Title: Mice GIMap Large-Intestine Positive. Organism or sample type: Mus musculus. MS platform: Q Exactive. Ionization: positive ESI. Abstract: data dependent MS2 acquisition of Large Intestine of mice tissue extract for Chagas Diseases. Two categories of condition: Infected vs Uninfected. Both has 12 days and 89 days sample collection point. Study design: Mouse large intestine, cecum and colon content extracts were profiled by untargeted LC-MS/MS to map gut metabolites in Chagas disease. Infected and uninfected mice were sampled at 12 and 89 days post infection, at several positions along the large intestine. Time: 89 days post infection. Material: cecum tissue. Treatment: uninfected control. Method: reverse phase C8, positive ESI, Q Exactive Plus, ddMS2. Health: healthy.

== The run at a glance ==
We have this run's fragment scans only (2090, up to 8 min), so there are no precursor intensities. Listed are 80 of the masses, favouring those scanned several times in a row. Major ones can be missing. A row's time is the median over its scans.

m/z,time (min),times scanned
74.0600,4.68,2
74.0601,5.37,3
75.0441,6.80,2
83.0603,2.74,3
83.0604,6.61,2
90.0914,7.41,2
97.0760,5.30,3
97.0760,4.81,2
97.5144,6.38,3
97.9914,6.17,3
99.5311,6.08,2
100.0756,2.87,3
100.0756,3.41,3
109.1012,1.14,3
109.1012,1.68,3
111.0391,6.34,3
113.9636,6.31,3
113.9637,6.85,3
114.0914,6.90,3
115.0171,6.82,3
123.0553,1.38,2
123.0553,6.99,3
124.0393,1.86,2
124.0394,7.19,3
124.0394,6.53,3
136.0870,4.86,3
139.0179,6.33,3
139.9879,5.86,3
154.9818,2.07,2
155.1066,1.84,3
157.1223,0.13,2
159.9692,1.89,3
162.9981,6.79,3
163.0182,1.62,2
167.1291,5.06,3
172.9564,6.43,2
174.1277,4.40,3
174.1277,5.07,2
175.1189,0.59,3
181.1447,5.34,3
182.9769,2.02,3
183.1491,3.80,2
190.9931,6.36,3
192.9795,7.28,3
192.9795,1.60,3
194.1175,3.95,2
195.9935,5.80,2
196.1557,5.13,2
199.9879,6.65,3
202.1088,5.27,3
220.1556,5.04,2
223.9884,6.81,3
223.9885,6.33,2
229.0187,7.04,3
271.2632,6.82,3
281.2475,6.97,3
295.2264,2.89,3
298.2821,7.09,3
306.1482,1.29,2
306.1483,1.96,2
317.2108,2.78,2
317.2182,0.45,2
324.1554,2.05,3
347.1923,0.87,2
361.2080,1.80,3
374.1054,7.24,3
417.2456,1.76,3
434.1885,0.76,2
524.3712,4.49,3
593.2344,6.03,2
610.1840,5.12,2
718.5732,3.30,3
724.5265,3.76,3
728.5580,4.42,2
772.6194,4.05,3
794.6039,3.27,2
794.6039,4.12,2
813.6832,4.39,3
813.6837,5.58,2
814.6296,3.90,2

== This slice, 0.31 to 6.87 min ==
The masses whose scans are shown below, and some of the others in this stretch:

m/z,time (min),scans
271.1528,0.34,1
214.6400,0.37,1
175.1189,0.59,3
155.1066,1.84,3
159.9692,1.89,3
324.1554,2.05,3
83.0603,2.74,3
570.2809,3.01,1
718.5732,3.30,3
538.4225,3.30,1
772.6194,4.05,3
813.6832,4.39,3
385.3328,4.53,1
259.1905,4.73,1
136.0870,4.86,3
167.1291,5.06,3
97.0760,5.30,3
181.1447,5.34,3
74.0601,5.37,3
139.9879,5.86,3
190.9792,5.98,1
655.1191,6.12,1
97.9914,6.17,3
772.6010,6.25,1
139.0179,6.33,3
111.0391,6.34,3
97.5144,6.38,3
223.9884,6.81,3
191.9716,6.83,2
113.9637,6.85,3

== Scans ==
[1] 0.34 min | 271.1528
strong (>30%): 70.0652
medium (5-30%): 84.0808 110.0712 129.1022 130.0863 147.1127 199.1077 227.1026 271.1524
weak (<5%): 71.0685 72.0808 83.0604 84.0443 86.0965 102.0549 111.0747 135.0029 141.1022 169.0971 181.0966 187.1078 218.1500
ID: By mass alone: 147.1127 C6H15N2O2+, 129.1022 C6H13N2O+, 110.0712 C5H8N3+, 84.0808 C5H10N+, 70.0652 C4H8N+. Possible markers: 84.0808 (lysine or pipecolate immonium), 70.0652 (proline immonium). Ranked ion formulas (unconfirmed): C8H24N4O4P+ 0.14. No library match.

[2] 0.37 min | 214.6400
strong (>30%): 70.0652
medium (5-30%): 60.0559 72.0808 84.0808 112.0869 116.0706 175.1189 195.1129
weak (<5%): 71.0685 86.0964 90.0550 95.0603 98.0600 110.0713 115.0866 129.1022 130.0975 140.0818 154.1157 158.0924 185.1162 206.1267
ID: No formula scored well. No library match.

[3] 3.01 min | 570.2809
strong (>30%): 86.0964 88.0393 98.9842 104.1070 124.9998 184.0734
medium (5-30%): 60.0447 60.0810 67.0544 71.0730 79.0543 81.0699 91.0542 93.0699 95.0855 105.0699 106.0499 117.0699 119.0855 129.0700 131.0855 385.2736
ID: A weak lead: LPS 22:6, C28H44NO9P, [M+H]+. A better scan would help confirm this.
Annotated peaks: 385.2736 = C25H37O3+ (loss of C3H8NO6P); 184.0734 = C5H15NO4P+; 131.0855 = C10H11+; 129.0700 = C10H9+; 124.9998 = C2H6O4P+; 119.0855 = C9H11+; 117.0699 = C9H9+; 106.0499 = C3H8NO3+; 105.0699 = C8H9+; 104.1070 = C5H14NO+; 98.9842 = H4O4P+; 95.0855 = C7H11+; 93.0699 = C7H9+; 91.0542 = C7H7+; 88.0393 = C3H6NO2+; 86.0964 = C5H12N+; 81.0699 = C6H9+; 79.0543 = C6H7+; 67.0544 = C5H7+; 60.0810 = C3H10N+; 60.0447 = C2H6NO+

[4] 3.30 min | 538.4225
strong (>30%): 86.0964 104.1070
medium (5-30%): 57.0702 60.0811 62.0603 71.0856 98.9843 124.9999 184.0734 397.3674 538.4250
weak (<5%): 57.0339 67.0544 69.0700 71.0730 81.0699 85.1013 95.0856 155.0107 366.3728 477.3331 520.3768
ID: Likely formula C28H60NO6P ([M+H]+, ion C28H61NO6P+).
Annotated peaks: 538.4250 = C28H61NO6P+ (precursor); 397.3674 = C25H49O3+; 184.0734 = C5H15NO4P+; 124.9999 = C2H6O4P+; 104.1070 = C5H14NO+; 98.9843 = H4O4P+; 86.0964 = C5H12N+; 71.0856 = C5H11+; 62.0603 = C2H8NO+; 60.0811 = C3H10N+; 57.0702 = C4H9+

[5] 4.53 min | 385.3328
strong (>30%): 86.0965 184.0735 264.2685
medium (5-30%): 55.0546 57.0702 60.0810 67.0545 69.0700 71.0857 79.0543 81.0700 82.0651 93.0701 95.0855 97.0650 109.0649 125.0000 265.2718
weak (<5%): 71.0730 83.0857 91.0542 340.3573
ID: By mass alone: 109.0649 C7H9O+, 97.0650 C6H9O+, 95.0855 C7H11+, 93.0701 C7H9+, 86.0965 C5H12N+, 82.0651 C5H8N+, 81.0700 C6H9+, 79.0543 C6H7+, 71.0857 C5H11+, 69.0700 C5H9+, 67.0545 C5H7+, 60.0810 C3H10N+, 57.0702 C4H9+, 55.0546 C4H7+. No formula scored well. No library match.

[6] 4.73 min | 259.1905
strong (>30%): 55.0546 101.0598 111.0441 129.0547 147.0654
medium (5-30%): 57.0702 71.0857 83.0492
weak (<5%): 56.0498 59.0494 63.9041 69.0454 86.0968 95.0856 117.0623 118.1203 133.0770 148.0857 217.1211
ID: [M+H]+ of C14H26O4; probably Mono(2-ethylhexyl) adipate, CCCCC(CC)COC(=O)CCCCC(=O)O or a near isomer.
Annotated peaks: 147.0654 = C6H11O4+ (loss of C8H16); 129.0547 = C6H9O3+ (loss of C8H18O); 111.0441 = C6H7O2+; 101.0598 = C5H9O2+ (loss of C9H18O2); 83.0492 = C5H7O+ (loss of C9H20O3); 71.0857 = C5H11+ (loss of C9H16O4); 57.0702 = C4H9+; 55.0546 = C4H7+
Chance of each structure for C14H26O4 [M+H]+: Mono(2-ethylhexyl) adipate, CCCCC(CC)COC(=O)CCCCC(=O)O, p=33%; Diisobutyl adipate, CC(C)COC(=O)CCCCC(=O)OCC(C)C, p=4%; not listed, p=63%

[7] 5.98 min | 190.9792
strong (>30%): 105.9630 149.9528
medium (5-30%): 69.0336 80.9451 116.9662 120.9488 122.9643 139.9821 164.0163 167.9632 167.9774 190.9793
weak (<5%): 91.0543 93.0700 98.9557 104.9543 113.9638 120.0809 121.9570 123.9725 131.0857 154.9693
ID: Likely inorganic or metal-containing ion.

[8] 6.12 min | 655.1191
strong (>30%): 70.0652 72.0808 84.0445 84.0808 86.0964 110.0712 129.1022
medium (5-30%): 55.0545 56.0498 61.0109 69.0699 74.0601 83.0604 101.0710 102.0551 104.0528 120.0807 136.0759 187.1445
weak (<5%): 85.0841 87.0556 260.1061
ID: By mass alone: 136.0759 C8H10NO+, 129.1022 C6H13N2O+, 120.0807 C8H10N+, 110.0712 C5H8N3+, 102.0551 C4H8NO2+, 101.0710 C4H9N2O+, 86.0964 C5H12N+, 84.0808 C5H10N+, 84.0445 C4H6NO+, 83.0604 C4H7N2+, 74.0601 C3H8NO+, 72.0808 C4H10N+, 70.0652 C4H8N+, 69.0699 C5H9+, 56.0498 C3H6N+, 55.0545 C4H7+. Possible markers: 120.0807 (phenylalanine immonium), 110.0712 (histidine immonium), 86.0964 (leucine or isoleucine immonium). No formula scored well. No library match.

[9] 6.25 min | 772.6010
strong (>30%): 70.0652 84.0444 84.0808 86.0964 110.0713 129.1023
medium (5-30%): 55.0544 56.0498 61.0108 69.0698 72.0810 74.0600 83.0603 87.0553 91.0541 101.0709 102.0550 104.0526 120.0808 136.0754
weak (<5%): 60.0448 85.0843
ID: By mass alone: 136.0754 C8H10NO+, 129.1023 C6H13N2O+, 120.0808 C8H10N+, 110.0713 C5H8N3+, 102.0550 C4H8NO2+, 101.0709 C4H9N2O+, 91.0541 C7H7+, 87.0553 C3H7N2O+, 86.0964 C5H12N+, 84.0808 C5H10N+, 84.0444 C4H6NO+, 83.0603 C4H7N2+, 74.0600 C3H8NO+, 72.0810 C4H10N+, 70.0652 C4H8N+, 69.0698 C5H9+, 56.0498 C3H6N+, 55.0544 C4H7+. Possible markers: 120.0808 (phenylalanine immonium), 110.0713 (histidine immonium), 86.0964 (leucine or isoleucine immonium). No formula scored well. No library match.

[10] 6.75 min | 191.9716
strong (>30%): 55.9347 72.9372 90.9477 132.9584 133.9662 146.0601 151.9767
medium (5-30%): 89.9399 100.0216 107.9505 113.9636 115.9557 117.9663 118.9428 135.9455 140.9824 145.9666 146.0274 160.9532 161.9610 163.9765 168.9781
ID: Likely inorganic or metal-containing ion.

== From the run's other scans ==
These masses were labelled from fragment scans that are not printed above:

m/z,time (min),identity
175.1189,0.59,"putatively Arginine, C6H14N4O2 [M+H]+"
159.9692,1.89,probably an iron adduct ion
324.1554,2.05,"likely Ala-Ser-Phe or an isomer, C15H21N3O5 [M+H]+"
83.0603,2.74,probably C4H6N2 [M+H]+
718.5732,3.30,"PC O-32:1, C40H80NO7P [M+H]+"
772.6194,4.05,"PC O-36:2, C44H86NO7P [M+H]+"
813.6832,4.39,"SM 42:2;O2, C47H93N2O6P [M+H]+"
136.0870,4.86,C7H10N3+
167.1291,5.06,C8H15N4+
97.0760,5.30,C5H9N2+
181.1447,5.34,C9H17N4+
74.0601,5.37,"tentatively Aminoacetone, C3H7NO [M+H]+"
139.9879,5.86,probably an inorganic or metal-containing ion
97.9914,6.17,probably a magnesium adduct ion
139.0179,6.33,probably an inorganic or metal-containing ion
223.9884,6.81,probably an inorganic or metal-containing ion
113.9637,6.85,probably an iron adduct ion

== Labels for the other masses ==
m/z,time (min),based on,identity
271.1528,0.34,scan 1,unassigned
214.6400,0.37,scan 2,unassigned
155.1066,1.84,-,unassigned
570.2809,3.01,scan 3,"tentatively LPS 22:6, C28H44NO9P [M+H]+"
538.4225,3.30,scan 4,probably C28H60NO6P [M+H]+
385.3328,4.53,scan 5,unassigned
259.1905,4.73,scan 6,"likely Mono(2-ethylhexyl) adipate or an isomer, C14H26O4 [M+H]+, usually a lab contaminant"
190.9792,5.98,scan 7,probably an inorganic or metal-containing ion
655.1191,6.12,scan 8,unassigned
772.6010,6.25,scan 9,unassigned
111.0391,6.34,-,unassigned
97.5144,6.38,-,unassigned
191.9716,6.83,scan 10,probably an inorganic or metal-containing ion